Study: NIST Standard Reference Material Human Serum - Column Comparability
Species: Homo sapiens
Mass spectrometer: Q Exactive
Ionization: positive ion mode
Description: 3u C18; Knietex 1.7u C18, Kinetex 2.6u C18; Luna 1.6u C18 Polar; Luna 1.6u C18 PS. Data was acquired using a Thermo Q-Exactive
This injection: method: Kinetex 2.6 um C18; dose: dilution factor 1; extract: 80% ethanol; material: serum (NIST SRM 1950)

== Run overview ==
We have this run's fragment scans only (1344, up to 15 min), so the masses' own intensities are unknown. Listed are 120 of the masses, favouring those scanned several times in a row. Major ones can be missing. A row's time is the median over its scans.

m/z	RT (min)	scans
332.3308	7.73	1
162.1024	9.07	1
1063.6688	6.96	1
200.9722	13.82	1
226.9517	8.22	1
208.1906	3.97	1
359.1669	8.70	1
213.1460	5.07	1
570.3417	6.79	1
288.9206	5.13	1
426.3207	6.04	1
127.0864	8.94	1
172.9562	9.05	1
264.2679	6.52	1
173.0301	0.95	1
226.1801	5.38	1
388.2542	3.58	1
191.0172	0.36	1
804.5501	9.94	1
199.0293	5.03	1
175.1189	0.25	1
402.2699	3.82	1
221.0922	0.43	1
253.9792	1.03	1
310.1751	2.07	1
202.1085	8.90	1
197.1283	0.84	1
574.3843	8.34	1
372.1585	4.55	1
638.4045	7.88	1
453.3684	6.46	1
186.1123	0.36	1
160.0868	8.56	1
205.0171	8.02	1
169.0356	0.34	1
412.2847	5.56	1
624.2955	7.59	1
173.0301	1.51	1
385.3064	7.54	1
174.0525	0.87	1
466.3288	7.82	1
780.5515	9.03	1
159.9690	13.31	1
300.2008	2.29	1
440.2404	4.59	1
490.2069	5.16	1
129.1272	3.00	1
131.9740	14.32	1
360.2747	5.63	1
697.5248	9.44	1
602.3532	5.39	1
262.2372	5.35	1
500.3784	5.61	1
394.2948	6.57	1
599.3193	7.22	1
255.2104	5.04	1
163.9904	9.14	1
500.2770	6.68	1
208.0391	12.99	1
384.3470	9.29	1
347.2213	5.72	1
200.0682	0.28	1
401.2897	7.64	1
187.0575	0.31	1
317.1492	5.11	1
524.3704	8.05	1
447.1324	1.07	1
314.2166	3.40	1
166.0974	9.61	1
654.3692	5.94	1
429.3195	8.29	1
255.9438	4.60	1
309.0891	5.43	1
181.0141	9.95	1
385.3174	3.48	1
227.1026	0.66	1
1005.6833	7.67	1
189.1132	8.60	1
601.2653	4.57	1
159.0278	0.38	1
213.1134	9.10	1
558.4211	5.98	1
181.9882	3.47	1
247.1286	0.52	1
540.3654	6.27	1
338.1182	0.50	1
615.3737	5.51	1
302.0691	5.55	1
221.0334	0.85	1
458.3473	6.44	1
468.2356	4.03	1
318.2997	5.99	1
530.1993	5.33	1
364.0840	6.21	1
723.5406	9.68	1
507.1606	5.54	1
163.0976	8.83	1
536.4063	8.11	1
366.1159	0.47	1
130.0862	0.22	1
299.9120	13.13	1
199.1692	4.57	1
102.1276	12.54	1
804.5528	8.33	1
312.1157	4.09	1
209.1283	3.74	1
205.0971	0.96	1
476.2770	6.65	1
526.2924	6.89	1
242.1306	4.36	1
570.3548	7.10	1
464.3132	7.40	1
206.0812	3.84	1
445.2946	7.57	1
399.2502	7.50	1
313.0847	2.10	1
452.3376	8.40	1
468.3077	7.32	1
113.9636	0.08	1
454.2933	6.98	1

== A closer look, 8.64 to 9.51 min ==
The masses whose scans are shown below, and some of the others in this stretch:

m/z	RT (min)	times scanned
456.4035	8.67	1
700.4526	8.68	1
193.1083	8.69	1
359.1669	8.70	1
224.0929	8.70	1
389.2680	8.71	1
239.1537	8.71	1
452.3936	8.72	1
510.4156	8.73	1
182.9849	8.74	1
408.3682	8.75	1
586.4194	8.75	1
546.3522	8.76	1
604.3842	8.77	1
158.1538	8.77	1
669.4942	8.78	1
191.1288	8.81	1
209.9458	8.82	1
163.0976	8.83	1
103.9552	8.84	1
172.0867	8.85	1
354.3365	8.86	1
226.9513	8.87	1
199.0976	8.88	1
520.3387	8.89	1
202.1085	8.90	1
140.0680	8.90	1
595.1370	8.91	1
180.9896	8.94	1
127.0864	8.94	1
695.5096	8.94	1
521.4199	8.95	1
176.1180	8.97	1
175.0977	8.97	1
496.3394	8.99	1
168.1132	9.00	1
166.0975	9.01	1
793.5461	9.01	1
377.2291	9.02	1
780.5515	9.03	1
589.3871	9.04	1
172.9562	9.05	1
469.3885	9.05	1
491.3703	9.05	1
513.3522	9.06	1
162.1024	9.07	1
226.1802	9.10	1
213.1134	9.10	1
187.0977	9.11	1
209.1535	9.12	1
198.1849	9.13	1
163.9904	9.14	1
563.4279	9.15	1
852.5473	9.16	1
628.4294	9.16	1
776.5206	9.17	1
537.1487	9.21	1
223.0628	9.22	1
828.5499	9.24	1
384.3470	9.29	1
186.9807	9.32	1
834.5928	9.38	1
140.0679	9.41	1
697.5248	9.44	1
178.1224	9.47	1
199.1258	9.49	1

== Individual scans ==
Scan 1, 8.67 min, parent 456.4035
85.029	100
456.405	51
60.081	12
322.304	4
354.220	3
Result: Best ion formula, uncertain: C27H54NO4+. Confidence 0.84.
Assigned peaks: 60.081 C3H10N+; 85.029 C4H5O2+; 456.405 precursor

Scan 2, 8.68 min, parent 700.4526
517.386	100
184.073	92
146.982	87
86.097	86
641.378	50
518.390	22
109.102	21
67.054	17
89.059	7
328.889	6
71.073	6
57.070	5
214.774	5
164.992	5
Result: Best ion formula, uncertain: C35H68NNaO9P+. Confidence 0.62.
Assigned peaks: 57.070 C4H9+; 67.054 C5H7+; 86.097 C5H12N+; 109.102 C8H13+; 146.982 C2H5NaO4P+; 164.992 C2H7NaO5P+; 517.386 C30H54NaO5+ loss of C5H14NO4P; 641.378 C32H59NaO9P+ loss of C3H9N

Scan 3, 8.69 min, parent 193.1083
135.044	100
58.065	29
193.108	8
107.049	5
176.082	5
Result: Best ion formula, uncertain: C9H13N4O+. This ion alone may not settle the call.

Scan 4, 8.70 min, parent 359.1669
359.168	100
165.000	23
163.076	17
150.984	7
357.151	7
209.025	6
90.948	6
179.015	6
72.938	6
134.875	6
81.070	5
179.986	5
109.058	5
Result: Reads as iron adduct ion (FeC17H34NOCl+). A better scan would help confirm this. Confidence 0.78.

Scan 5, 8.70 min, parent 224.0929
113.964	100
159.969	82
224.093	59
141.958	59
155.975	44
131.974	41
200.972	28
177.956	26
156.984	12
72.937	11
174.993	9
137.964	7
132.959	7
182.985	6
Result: Likely inorganic or metal-containing ion. Confidence 0.80.

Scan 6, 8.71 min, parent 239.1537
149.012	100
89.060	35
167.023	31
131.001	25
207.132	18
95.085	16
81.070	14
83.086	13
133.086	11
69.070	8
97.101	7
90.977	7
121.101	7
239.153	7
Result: Fragments with one fitting formula: 97.101 C7H13+, 89.060 C4H9O2+, 83.086 C6H11+, 81.070 C6H9+, 69.070 C5H9+. Possible markers: 89.060 (polyethylene glycol unit).

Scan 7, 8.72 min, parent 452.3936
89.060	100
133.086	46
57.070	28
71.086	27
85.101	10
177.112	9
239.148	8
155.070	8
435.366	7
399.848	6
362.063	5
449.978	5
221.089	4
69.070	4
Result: Tentatively CCCCCCCCCCCCCCOCCOCCOCCOCCOCCO or a related isomer (C24H50O6, [M+NH4]+). Confidence 0.53. Class: Organooxygen compounds.
Assigned peaks: 57.070 C4H9+; 71.086 C5H11+; 85.101 C6H13+; 155.070 C8H11O3+; 239.148 C10H23O6+

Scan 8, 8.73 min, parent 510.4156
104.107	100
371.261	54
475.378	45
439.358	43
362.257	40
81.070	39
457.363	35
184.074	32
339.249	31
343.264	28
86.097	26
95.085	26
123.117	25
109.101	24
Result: Precursor loses H2O + NH3 to 475.378. Fragments with one fitting formula: 123.117 C9H15+, 109.101 C8H13+, 104.107 C5H14NO+, 95.085 C7H11+, 86.097 C5H12N+, 81.070 C6H9+. Possible markers: 104.107 (choline).

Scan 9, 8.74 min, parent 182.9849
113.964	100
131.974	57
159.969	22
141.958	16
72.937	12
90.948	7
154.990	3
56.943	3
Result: Likely inorganic or metal-containing ion. Confidence 0.80.

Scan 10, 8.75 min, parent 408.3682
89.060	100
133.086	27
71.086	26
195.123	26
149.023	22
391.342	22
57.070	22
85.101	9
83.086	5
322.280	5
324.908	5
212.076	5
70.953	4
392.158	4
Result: Tentatively 2-[2-[2-(2-tetradecoxyethoxy)ethoxy]ethoxy]ethanol, CCCCCCCCCCCCCCOCCOCCOCCOCCO or a related isomer (C22H46O5, [M+NH4]+). Confidence 0.65.
Assigned peaks: 57.070 C4H9+; 71.086 C5H11+; 83.086 C6H11+; 85.101 C6H13+; 195.123 C8H19O5+; 391.342 C22H47O5+ loss of NH3

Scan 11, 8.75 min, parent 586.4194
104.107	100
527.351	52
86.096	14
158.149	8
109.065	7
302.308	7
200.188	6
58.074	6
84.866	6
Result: Probably LPC O-22:1, C30H62NO6P, as [M+Na]+. This ion alone may not settle the call. Confidence 0.75.
Assigned peaks: 86.096 C5H12N+; 104.107 C5H14NO+; 109.065 C7H9O+

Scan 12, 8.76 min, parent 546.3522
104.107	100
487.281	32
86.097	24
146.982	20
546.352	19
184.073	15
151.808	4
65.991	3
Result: A weak lead: LPC 18:0, C26H54NO7P, [M+Na]+. Confidence 0.61.
Assigned peaks: 86.097 C5H12N+; 104.107 C5H14NO+; 146.982 C2H5NaO4P+; 487.281 C23H45NaO7P+ loss of C3H9N; 546.352 precursor

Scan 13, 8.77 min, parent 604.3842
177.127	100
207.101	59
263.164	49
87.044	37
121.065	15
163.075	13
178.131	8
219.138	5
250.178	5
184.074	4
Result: [M+NH4]+ of C34H50O8, probably Cc1cc(CCC(=O)OCCOCCOCCOC(=O)CCc2cc(C)c(O)c(C(C)(C)C)c2)cc(C(C)(C)C)c1O. Confidence 0.85.
Assigned peaks: 87.044 C4H7O2+; 121.065 C8H9O+; 163.075 C10H11O2+; 177.127 C12H17O+; 207.101 C12H15O3+; 219.138 C14H19O2+; 263.164 C16H23O3+
Chance of each structure for C34H50O8 [M+NH4]+: Cc1cc(CCC(=O)OCCOCCOCCOC(=O)CCc2cc(C)c(O)c(C(C)(C)C)c2)cc(C(C)(C)C)c1O, p=85%; none of these, p=15%

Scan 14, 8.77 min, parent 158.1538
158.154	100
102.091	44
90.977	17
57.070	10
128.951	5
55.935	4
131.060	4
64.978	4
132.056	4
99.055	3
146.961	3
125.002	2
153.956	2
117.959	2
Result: C9H20NO+; most likely C9H19NO as [M+H]+. No structure assigned. Confidence 0.82.
Assigned peaks: 57.070 C4H9+ loss of C5H11NO; 102.091 C5H12NO+ loss of C4H8; 158.154 precursor
Chance of each structure for C9H19NO [M+H]+: 3-methyl-N-(2-methylpropyl)butanamide, CC(C)CNC(=O)CC(C)C, p=6%; N-(2-methylpropyl)pentanamide, CCCCC(=O)NCC(C)C, p=6%; N,N-dibutylformamide, CCCCN(C=O)CCCC, p=5%; none of these, p=83%

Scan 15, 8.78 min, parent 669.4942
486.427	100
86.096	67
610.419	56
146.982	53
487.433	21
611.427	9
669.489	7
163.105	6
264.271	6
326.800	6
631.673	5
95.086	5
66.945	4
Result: Best ion formula, uncertain: C35H71N2NaO6P+. Confidence 0.60. Class: Sphingolipids.
Assigned peaks: 86.096 C5H12N+; 95.086 C7H11+; 146.982 C2H5NaO4P+; 486.427 C30H57NNaO2+ loss of C5H14NO4P; 610.419 C32H62NNaO6P+ loss of C3H9N; 669.489 precursor

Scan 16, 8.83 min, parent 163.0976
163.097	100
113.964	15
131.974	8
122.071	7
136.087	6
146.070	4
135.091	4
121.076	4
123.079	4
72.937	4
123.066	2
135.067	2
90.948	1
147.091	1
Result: Best ion formula, uncertain: C8H11N4+.

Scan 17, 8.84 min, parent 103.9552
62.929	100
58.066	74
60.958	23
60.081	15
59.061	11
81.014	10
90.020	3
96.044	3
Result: No annotation.

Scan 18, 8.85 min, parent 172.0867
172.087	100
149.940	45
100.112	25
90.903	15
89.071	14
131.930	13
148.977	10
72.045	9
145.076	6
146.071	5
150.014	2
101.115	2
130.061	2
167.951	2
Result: The ion is C10H10N3+. This ion alone may not settle the call.

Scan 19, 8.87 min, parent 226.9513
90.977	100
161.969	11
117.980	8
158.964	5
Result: Likely salt cluster ion. Confidence 0.80.

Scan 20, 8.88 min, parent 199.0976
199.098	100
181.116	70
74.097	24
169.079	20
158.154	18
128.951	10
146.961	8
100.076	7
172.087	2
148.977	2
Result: No annotation.

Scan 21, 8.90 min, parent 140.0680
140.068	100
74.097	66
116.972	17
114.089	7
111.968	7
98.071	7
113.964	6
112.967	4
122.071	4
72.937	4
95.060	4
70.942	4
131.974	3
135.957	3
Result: Fragments with one fitting formula: 98.071 C4H8N3+, 95.060 C5H7N2+.

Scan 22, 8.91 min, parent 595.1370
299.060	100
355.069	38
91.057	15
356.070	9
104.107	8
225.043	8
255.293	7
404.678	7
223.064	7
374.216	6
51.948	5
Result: Likely siloxane background ion. Confidence 0.95.

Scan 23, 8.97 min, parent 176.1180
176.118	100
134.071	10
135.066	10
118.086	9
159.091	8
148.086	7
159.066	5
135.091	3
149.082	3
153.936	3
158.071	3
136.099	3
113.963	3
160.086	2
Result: Best ion formula, uncertain: C10H14N3+. Confidence 0.76.
Assigned peaks: 134.071 C7H8N3+ loss of C3H6; 135.091 C8H11N2+ loss of C2H3N; 136.099 C8H12N2+•; 148.086 C8H10N3+ loss of C2H4; 159.091 C10H11N2+ loss of NH3; 160.086 C9H10N3+ loss of CH4; 176.118 precursor

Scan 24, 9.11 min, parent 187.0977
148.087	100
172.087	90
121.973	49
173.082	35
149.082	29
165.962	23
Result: C10H11N4+; most likely C10H10N4 as [M+H]+. No structure assigned. Confidence 0.72.
Assigned peaks: 148.087 C8H10N3+ loss of C2HN; 149.082 C7H9N4+ loss of C3H2; 173.082 C9H9N4+ loss of CH2

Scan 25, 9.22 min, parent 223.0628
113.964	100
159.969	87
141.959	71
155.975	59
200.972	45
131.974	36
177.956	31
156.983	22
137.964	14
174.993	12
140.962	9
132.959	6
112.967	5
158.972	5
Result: Likely inorganic or metal-containing ion. Confidence 0.80.

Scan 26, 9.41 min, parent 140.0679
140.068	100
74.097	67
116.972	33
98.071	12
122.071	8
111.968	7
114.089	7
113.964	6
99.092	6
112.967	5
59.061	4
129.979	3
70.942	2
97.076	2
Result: Fragments with one fitting formula: 98.071 C4H8N3+.

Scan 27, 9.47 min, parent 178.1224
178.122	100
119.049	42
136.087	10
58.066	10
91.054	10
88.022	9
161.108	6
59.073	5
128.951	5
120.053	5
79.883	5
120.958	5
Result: The ion is C11H16NO+. A better scan would help confirm this. Confidence 0.98.
Assigned peaks: 58.066 C3H8N+ loss of C8H8O; 91.054 C7H7+ loss of C4H9NO; 119.049 C8H7O+ loss of C3H9N; 178.122 precursor
Chance of each structure for C11H16NO [M]+: (2-formylphenyl)methyl-trimethylazanium, C[N+](C)(C)Cc1ccccc1C=O, p=7%; (3-formylphenyl)methyl-trimethylazanium, C[N+](C)(C)Cc1cccc(C=O)c1, p=4%; none of these, p=89%

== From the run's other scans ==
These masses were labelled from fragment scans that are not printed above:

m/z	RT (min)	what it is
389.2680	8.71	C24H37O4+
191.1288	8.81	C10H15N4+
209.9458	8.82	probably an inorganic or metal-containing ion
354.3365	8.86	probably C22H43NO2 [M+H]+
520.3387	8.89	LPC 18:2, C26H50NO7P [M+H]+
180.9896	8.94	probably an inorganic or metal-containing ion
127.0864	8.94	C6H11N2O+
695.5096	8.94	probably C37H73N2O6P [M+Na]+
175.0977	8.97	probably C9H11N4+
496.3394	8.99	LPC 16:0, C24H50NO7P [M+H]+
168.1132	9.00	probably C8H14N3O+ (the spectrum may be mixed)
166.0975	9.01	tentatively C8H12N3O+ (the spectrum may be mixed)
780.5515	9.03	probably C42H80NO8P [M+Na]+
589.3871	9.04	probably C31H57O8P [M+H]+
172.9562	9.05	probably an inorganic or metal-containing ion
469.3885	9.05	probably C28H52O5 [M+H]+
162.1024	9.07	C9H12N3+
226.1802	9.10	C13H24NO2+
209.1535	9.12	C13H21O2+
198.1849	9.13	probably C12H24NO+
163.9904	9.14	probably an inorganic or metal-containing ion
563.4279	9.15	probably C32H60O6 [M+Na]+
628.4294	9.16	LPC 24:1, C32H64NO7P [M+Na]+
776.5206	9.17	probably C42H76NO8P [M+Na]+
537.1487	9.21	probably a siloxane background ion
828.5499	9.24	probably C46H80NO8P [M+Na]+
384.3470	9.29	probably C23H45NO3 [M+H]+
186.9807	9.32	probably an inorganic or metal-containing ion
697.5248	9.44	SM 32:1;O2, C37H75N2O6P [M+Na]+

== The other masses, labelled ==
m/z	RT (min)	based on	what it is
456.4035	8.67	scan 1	tentatively C27H54NO4+
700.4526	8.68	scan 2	tentatively C35H68NNaO9P+
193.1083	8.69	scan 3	tentatively C9H13N4O+
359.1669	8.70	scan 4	probably an iron adduct ion
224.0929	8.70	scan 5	probably an inorganic or metal-containing ion
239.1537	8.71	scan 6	no label
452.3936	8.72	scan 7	tentatively CCCCCCCCCCCCCCOCCOCCOCCOCCOCCO or an isomer, C24H50O6 [M+NH4]+, usually a lab contaminant
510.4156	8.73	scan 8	no label
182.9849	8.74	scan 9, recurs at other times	probably an inorganic or metal-containing ion (perhaps background, or a peak's tail)
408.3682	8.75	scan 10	tentatively 2-[2-[2-(2-tetradecoxyethoxy)ethoxy]ethoxy]ethanol or an isomer, C22H46O5 [M+NH4]+, usually a lab contaminant
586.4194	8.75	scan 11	likely LPC O-22:1, C30H62NO6P [M+Na]+
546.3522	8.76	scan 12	tentatively LPC 18:0, C26H54NO7P [M+Na]+
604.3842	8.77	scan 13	likely Cc1cc(CCC(=O)OCCOCCOCCOC(=O)CCc2cc(C)c(O)c(C(C)(C)C)c2)cc(C(C)(C)C)c1O, C34H50O8 [M+NH4]+, usually a lab contaminant
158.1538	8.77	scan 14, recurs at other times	probably C9H19NO [M+H]+ (perhaps background, or a peak's tail)
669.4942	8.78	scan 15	tentatively C35H71N2NaO6P+
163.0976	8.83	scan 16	tentatively C8H11N4+
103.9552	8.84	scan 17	no label
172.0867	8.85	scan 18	probably C10H10N3+
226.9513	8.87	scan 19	probably a salt cluster ion
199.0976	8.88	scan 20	no label
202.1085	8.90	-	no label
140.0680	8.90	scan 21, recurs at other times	no label (perhaps background, or a peak's tail)
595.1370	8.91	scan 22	probably a siloxane background ion
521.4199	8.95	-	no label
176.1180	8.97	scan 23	tentatively C10H14N3+
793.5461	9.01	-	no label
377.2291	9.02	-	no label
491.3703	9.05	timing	probably [M+Na]+ of the molecule that gives 469.3885 (C28H52O5)
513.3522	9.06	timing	probably [M+2Na-H]+ of the molecule that gives 469.3885 (C28H52O5)
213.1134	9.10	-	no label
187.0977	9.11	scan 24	probably C10H10N4 [M+H]+
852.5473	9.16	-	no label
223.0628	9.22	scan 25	probably an inorganic or metal-containing ion
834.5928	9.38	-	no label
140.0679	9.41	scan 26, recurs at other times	no label (perhaps background, or a peak's tail)
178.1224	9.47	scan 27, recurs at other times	probably C11H16NO+ (perhaps background, or a peak's tail)
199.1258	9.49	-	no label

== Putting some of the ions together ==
- At 9.05 min, 3 masses probably come from one molecule, C28H52O5: 469.3885 [M+H]+, 491.3703 [M+Na]+ and 513.3522 [M+2Na-H]+.